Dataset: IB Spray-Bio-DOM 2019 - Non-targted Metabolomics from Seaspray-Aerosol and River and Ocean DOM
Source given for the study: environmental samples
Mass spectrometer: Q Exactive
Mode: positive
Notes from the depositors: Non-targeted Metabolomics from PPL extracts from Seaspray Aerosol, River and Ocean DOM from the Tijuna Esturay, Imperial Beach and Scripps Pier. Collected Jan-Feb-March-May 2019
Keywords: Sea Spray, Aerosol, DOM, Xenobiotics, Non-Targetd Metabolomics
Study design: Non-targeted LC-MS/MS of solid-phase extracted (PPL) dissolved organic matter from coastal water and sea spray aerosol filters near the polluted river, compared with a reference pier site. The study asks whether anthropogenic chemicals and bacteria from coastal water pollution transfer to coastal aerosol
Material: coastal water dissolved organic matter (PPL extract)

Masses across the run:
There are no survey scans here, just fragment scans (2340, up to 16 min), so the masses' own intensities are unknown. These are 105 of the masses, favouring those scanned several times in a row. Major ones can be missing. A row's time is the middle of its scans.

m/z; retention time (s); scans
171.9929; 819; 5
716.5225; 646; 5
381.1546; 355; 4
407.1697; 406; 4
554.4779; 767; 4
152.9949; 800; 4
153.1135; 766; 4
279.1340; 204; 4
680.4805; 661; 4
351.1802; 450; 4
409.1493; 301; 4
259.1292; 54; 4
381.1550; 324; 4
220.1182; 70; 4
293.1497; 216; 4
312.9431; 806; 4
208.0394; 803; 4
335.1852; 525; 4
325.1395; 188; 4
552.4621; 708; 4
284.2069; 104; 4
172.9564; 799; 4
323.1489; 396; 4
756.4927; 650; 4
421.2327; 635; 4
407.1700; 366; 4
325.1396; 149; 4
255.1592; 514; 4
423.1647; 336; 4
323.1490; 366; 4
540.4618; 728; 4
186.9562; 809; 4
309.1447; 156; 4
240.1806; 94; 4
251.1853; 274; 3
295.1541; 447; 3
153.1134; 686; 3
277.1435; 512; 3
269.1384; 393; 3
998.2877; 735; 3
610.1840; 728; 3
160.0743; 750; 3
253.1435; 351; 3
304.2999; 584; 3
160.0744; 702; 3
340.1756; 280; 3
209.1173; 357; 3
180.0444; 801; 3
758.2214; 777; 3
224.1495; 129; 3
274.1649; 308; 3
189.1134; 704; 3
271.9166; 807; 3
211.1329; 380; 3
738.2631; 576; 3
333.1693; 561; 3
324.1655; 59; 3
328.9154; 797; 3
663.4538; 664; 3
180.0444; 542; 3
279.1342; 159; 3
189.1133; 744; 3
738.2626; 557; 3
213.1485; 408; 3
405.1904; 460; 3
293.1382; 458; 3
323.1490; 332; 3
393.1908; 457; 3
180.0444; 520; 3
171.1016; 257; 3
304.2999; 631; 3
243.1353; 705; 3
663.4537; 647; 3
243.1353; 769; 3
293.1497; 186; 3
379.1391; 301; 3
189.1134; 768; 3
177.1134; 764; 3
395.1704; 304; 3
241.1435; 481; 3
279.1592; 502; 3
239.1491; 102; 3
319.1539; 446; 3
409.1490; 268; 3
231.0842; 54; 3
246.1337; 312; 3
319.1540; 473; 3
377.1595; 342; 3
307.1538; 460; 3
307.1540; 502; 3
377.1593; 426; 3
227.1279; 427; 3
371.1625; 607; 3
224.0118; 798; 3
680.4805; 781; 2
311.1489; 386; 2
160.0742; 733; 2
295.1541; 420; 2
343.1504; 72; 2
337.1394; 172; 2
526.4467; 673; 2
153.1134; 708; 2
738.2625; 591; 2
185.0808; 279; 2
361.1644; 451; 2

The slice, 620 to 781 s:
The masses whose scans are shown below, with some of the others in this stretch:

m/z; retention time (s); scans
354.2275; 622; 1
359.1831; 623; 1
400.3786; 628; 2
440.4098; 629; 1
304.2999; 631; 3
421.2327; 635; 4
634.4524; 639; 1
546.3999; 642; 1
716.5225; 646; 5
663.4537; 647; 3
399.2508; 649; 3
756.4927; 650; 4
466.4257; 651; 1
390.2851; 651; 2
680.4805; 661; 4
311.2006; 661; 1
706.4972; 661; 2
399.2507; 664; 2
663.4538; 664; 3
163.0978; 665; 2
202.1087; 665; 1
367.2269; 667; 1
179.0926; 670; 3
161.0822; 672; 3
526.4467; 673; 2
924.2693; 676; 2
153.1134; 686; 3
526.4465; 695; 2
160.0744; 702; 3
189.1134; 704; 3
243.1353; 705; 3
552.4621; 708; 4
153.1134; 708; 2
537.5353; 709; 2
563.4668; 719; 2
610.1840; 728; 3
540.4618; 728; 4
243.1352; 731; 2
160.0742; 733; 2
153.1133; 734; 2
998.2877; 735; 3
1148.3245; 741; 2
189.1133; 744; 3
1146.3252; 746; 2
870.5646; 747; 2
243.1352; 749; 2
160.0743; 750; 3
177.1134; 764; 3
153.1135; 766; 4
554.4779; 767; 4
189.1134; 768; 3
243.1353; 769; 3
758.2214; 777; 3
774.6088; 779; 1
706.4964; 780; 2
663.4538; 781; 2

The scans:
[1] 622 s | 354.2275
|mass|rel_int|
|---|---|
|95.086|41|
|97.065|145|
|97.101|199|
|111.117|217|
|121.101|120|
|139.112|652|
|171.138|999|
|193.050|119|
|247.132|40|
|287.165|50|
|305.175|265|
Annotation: Ion C19H32NO5+, likely [M+NH4]+ of C19H28O5; structure open.
Peak assignments: 305.175: C18H25O4+; 287.165: C18H23O3+; 193.050: C10H9O4+; 171.138: C10H19O2+; 139.112: C9H15O+; 121.101: C9H13+; 111.117: C8H15+; 97.101: C7H13+; 97.065: C6H9O+; 95.086: C7H11+

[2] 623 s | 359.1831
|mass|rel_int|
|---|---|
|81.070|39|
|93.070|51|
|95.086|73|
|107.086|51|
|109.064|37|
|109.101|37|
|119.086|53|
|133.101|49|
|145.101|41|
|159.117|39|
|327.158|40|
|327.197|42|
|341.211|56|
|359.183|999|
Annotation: Elutes with scan 1, and together they fit one molecule, C19H28O5, as [M+NH4]+ there and [M+Na]+ here. So this ion is probably C19H28NaO5+.
Peak assignments: 359.183: C19H28NaO5+ (precursor); 327.158: C18H24NaO4+ (loss of CH4O); 159.117: C12H15+; 145.101: C11H13+; 133.101: C10H13+; 119.086: C9H11+; 109.101: C8H13+; 109.064: C7H9O+; 107.086: C8H11+; 95.086: C7H11+; 93.070: C7H9+; 81.070: C6H9+

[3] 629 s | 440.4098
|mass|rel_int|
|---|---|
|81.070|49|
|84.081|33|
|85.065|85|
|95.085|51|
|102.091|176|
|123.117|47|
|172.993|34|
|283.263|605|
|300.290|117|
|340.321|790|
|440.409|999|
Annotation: Ion C27H54NO3+, likely [M+H]+ of C27H53NO3; structure open. Class: Fatty Acyls.
Chance of each structure for C27H53NO3 [M+H]+: CCCCCCCCCCCCCCCC(=O)OCCN1C(C)(C)CC(O)CC1(C)C (in silico), p=0.20; other, p=0.80
Peak assignments: 440.409: C27H54NO3+ (precursor); 340.321: C21H42NO2+; 300.290: C18H38NO2+; 283.263: C18H35O2+; 123.117: C9H15+; 102.091: C5H12NO+; 95.085: C7H11+; 85.065: C5H9O+; 84.081: C5H10N+; 81.070: C6H9+

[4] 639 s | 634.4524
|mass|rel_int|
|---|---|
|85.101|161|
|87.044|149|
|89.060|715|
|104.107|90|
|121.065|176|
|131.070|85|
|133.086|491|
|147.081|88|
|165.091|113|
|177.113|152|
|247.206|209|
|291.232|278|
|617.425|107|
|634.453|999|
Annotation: Ion formula C33H64NO10+; adduct and structure open.
Peak assignments: 634.453: C33H64NO10+ (precursor); 617.425: C33H61O10+ (loss of NH3); 291.232: C19H31O2+; 247.206: C17H27O+; 177.113: C8H17O4+; 165.091: C10H13O2+; 147.081: C10H11O+; 133.086: C6H13O3+; 131.070: C6H11O3+; 121.065: C8H9O+; 89.060: C4H9O2+; 87.044: C4H7O2+; 85.101: C6H13+

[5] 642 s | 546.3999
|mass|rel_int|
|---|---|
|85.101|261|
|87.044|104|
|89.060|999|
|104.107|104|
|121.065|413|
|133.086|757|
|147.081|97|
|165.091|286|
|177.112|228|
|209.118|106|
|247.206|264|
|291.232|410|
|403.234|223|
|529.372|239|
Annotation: Ion formula C29H56NO8+; adduct and structure open. Class: Benzene and substituted derivatives.
Peak assignments: 291.232: C19H31O2+; 247.206: C17H27O+; 209.118: C12H17O3+; 165.091: C10H13O2+; 147.081: C10H11O+; 121.065: C8H9O+; 87.044: C4H7O2+; 85.101: C6H13+

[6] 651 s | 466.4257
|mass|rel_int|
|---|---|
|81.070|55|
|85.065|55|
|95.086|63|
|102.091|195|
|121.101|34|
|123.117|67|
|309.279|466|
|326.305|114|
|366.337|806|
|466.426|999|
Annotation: Ion formula C29H56NO3+; adduct and structure open. Class: Fatty Acyls.
Peak assignments: 466.426: C29H56NO3+ (precursor); 366.337: C23H44NO2+; 326.305: C20H40NO2+; 309.279: C20H37O2+; 123.117: C9H15+; 121.101: C9H13+; 102.091: C5H12NO+; 95.086: C7H11+; 85.065: C5H9O+; 81.070: C6H9+

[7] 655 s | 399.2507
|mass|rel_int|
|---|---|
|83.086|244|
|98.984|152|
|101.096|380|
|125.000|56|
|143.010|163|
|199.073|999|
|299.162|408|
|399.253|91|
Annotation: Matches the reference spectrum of Tri(butoxyethyl)phosphate. Formula C18H39O7P, ion [M+H]+, structure C(CCC)OCCOP(=O)(OCCOCCCC)OCCOCCCC. Belongs to Organic acids and derivatives > Organic phosphoric acids and derivatives.
Peak assignments: 399.253: C18H40O7P+ (precursor); 299.162: C12H28O6P+; 199.073: C6H16O5P+; 143.010: C2H8O5P+; 125.000: C2H6O4P+; 101.096: C6H13O+; 98.984: H4O4P+; 83.086: C6H11+

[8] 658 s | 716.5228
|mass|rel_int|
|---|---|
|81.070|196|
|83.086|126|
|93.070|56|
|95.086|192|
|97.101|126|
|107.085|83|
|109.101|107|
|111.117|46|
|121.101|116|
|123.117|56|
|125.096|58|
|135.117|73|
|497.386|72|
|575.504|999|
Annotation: Fragments are those of a phosphatidylethanolamine. Mass fits PE 34:2, C39H74NO8P, as [M+H]+.
Peak assignments: 575.504: C37H67O4+; 135.117: C10H15+; 125.096: C8H13O+; 123.117: C9H15+; 121.101: C9H13+; 111.117: C8H15+; 109.101: C8H13+; 107.085: C8H11+; 97.101: C7H13+; 95.086: C7H11+; 93.070: C7H9+; 83.086: C6H11+; 81.070: C6H9+

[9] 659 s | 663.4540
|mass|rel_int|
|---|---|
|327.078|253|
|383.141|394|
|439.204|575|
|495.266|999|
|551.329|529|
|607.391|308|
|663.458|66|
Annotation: Neutral formula C42H63O4P ([M+H]+); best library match Tris(2,4-di-tert-butylphenyl)phosphate, SMILES CC(C)(C)c1ccc(OP(=O)(Oc2ccc(C(C)(C)C)cc2C(C)(C)C)Oc2ccc(C(C)(C)C)cc2C(C)(C)C)c(C(C)(C)C)c1. Belongs to Organic phosphoric acids and derivatives.
Peak assignments: 663.458: C42H64O4P+ (precursor); 607.391: C38H56O4P+ (loss of C4H8); 551.329: C34H48O4P+; 495.266: C30H40O4P+; 439.204: C26H32O4P+; 383.141: C22H24O4P+

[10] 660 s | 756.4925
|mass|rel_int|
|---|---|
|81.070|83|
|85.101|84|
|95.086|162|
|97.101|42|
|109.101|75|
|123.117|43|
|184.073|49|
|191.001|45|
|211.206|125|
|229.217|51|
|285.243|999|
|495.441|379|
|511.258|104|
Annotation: Fragments are those of a sulfoquinovosyldiacylglycerol. Mass fits SQDG 14:0_14:0, C37H70O12S, as [M+NH4]+.
Peak assignments: 511.258: C23H43O10S+; 495.441: C31H59O4+; 285.243: C17H33O3+; 229.217: C14H29O2+; 211.206: C14H27O+; 191.001: C6H7O5S+; 123.117: C9H15+; 109.101: C8H13+; 97.101: C7H13+; 95.086: C7H11+; 85.101: C6H13+; 81.070: C6H9+

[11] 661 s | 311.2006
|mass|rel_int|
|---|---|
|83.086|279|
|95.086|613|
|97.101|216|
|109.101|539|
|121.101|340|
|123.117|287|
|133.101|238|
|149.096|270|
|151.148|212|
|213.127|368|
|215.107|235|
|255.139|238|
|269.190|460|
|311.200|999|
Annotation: Ion formula C21H27O2+; adduct and structure open.
Peak assignments: 311.200: C21H27O2+ (precursor); 269.190: C19H25O+ (loss of C2H2O); 255.139: C17H19O2+ (loss of C4H8); 215.107: C14H15O2+ (loss of C7H12); 213.127: C15H17O+ (loss of C6H10O); 151.148: C11H19+; 149.096: C10H13O+; 133.101: C10H13+; 123.117: C9H15+; 121.101: C9H13+; 109.101: C8H13+; 97.101: C7H13+; 95.086: C7H11+; 83.086: C6H11+

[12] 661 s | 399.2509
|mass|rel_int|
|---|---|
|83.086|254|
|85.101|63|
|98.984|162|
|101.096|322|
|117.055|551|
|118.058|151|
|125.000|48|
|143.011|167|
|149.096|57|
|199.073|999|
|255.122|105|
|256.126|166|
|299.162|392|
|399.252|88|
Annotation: Tentative: Tri(butoxyethyl)phosphate (C18H39O7P, [M+H]+), CCCCOCCOP(=O)(OCCOCCCC)OCCOCCCC, or a close isomer. (Organic acids and derivatives / Organic phosphoric acids and derivatives).
Peak assignments: 399.252: C18H40O7P+ (precursor); 299.162: C12H28O6P+; 199.073: C6H16O5P+; 143.011: C2H8O5P+; 125.000: C2H6O4P+; 101.096: C6H13O+; 98.984: H4O4P+; 83.086: C6H11+

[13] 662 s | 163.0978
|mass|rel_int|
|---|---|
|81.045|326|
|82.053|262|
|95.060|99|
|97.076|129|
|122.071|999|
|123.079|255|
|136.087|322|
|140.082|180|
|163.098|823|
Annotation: Ion formula C8H11N4+; adduct and structure open.
Peak assignments: 163.098: C8H11N4+ (precursor); 136.087: C7H10N3+ (loss of HCN); 123.079: C6H9N3+•; 122.071: C6H8N3+ (loss of C2H3N); 97.076: C5H9N2+ (loss of C3H2N2); 95.060: C5H7N2+ (loss of C3H4N2); 81.045: C4H5N2+ (loss of C4H6N2)

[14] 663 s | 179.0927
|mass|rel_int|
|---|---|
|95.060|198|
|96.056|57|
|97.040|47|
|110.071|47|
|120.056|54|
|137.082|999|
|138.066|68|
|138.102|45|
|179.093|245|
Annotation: Ion formula C8H11N4O+; adduct and structure open.
Peak assignments: 179.093: C8H11N4O+ (precursor); 138.066: C6H8N3O+ (loss of C2H3N); 137.082: C6H9N4+ (loss of C2H2O); 120.056: C6H6N3+ (loss of C2H5NO); 110.071: C5H8N3+ (loss of C3H3NO); 97.040: C4H5N2O+ (loss of C4H6N2); 96.056: C4H6N3+ (loss of C4H5NO); 95.060: C5H7N2+ (loss of C3H4N2O)

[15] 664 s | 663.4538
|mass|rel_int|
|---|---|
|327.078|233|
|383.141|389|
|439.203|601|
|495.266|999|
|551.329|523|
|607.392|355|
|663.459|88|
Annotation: Level 2: Tris(2,4-di-tert-butylphenyl)phosphate | C42H63O4P | [M+H]+ | CC(C)(C)c1ccc(OP(=O)(Oc2ccc(C(C)(C)C)cc2C(C)(C)C)Oc2ccc(C(C)(C)C)cc2C(C)(C)C)c(C(C)(C)C)c1. Belongs to Organic phosphoric acids and derivatives.
Peak assignments: 663.459: C42H64O4P+ (precursor); 607.392: C38H56O4P+ (loss of C4H8); 551.329: C34H48O4P+; 495.266: C30H40O4P+; 439.203: C26H32O4P+; 383.141: C22H24O4P+

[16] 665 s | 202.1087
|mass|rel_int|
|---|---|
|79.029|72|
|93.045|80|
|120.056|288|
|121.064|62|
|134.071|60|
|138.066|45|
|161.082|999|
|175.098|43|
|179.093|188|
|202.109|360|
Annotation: Ion formula C10H12N5+; adduct and structure open.
Peak assignments: 202.109: C10H12N5+ (precursor); 175.098: C9H11N4+ (loss of HCN); 161.082: C8H9N4+ (loss of C2H3N); 134.071: C7H8N3+ (loss of C3H4N2); 120.056: C6H6N3+ (loss of C4H6N2); 93.045: C5H5N2+; 79.029: C4H3N2+

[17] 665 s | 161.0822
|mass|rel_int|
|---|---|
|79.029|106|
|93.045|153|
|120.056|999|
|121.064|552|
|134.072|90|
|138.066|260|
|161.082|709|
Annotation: Ion formula C8H9N4+; adduct and structure open.
Peak assignments: 161.082: C8H9N4+ (precursor); 134.072: C7H8N3+ (loss of HCN); 121.064: C6H7N3+•; 120.056: C6H6N3+ (loss of C2H3N); 93.045: C5H5N2+ (loss of C3H4N2); 79.029: C4H3N2+ (loss of C4H6N2)

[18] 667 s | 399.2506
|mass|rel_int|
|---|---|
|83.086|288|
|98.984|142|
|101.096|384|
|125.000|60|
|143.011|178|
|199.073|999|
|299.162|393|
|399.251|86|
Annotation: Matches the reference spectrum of Tri(butoxyethyl)phosphate. Formula C18H39O7P, ion [M+H]+, structure CCCCOCCOP(=O)(OCCOCCCC)OCCOCCCC. (Organic acids and derivatives / Organic phosphoric acids and derivatives).
Peak assignments: 399.251: C18H40O7P+ (precursor); 299.162: C12H28O6P+; 199.073: C6H16O5P+; 143.011: C2H8O5P+; 125.000: C2H6O4P+; 101.096: C6H13O+; 98.984: H4O4P+; 83.086: C6H11+

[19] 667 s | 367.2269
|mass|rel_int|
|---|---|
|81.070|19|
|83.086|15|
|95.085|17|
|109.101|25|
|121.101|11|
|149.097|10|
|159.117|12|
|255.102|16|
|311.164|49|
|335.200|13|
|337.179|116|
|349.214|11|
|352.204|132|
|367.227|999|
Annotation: Ion formula C24H31O3+; adduct and structure open.
Peak assignments: 367.227: C24H31O3+ (precursor); 352.204: C23H28O3+•; 337.179: C22H25O3+ (loss of C2H6); 335.200: C23H27O2+ (loss of CH4O); 311.164: C20H23O3+ (loss of C4H8); 255.102: C16H15O3+; 159.117: C12H15+; 149.097: C10H13O+; 121.101: C9H13+; 109.101: C8H13+; 95.085: C7H11+; 83.086: C6H11+; 81.070: C6H9+

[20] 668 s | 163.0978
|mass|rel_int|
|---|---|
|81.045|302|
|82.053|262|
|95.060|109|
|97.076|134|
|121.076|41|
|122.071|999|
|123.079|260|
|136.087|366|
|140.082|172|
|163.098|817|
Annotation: Ion formula C8H11N4+; adduct and structure open.
Peak assignments: 163.098: C8H11N4+ (precursor); 136.087: C7H10N3+ (loss of HCN); 123.079: C6H9N3+•; 122.071: C6H8N3+ (loss of C2H3N); 121.076: C7H9N2+ (loss of CH2N2); 97.076: C5H9N2+ (loss of C3H2N2); 95.060: C5H7N2+ (loss of C3H4N2); 81.045: C4H5N2+ (loss of C4H6N2)

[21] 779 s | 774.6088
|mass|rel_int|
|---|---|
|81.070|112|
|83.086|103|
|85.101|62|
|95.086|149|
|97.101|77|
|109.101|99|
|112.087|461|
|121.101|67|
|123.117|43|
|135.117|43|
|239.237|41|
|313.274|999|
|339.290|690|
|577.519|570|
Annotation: monogalactosyldiacylglycerol; MGDG 16:0_18:1; C43H80O10; [M+NH4]+.
Peak assignments: 577.519: C37H69O4+; 339.290: C21H39O3+; 313.274: C19H37O3+; 239.237: C16H31O+; 135.117: C10H15+; 123.117: C9H15+; 121.101: C9H13+; 109.101: C8H13+; 97.101: C7H13+; 95.086: C7H11+; 85.101: C6H13+; 83.086: C6H11+; 81.070: C6H9+

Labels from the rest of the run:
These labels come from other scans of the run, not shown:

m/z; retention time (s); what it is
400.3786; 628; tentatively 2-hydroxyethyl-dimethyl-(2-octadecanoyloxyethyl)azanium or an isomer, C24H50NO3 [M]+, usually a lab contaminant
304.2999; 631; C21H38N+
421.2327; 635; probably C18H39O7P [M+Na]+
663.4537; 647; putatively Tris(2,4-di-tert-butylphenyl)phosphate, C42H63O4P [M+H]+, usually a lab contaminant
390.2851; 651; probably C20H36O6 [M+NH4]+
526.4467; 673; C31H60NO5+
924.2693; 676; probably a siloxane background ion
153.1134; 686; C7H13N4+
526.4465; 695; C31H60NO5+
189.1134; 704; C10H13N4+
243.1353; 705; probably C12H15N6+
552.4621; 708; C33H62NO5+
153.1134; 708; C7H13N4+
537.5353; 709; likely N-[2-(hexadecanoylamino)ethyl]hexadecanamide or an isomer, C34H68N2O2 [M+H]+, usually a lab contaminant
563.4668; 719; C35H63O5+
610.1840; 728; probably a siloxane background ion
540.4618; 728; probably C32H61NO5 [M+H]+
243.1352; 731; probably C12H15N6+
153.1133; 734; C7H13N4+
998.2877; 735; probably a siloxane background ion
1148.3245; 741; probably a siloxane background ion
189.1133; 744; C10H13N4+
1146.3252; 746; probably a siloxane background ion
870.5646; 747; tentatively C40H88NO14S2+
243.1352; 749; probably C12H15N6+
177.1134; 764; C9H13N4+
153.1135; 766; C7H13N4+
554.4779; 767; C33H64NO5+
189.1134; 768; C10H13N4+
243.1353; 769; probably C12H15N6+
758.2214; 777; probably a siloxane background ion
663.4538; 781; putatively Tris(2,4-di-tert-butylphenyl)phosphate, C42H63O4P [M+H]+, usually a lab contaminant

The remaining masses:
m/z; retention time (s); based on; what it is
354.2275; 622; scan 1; probably C19H28O5 [M+NH4]+
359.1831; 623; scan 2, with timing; probably [M+Na]+ of the molecule that gives 354.2275 (C19H28O5)
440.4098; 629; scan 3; probably C27H53NO3 [M+H]+
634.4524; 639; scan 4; C33H64NO10+, in a PEG-type series, so probably a contaminant
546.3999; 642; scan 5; C29H56NO8+, in a PEG-type series, so probably a contaminant
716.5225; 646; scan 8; PE 34:2, C39H74NO8P [M+H]+
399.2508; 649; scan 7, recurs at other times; putatively Tri(butoxyethyl)phosphate, C18H39O7P [M+H]+, usually a lab contaminant (perhaps background, or a peak's tail)
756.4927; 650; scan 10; SQDG 14:0_14:0, C37H70O12S [M+NH4]+
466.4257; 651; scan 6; C29H56NO3+
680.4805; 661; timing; probably [M+NH4]+ of the molecule that gives 663.4538 (putatively Tris(2,4-di-tert-butylphenyl)phosphate), usually a lab contaminant
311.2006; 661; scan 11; C21H27O2+
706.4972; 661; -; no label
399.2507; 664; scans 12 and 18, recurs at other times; putatively Tri(butoxyethyl)phosphate, C18H39O7P [M+H]+, usually a lab contaminant (perhaps background, or a peak's tail)
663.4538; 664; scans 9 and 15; putatively Tris(2,4-di-tert-butylphenyl)phosphate, C42H63O4P [M+H]+, usually a lab contaminant
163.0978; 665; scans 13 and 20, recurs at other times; C8H11N4+ (perhaps background, or a peak's tail)
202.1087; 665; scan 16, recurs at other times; C10H12N5+ (perhaps background, or a peak's tail)
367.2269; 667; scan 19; C24H31O3+
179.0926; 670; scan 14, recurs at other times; C8H11N4O+ (perhaps background, or a peak's tail)
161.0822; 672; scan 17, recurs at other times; C8H9N4+ (perhaps background, or a peak's tail)
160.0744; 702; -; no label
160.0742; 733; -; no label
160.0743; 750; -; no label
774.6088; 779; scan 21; MGDG 16:0_18:1, C43H80O10 [M+NH4]+
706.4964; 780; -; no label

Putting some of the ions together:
- At 622 s, 2 masses probably come from one molecule, C19H28O5: 354.2275 [M+NH4]+ and 359.1831 [M+Na]+.
- At 664 s, 2 masses probably come from one molecule, putatively Tris(2,4-di-tert-butylphenyl)phosphate (C42H63O4P), usually a lab contaminant: 663.4538 [M+H]+ and 680.4805 [M+NH4]+.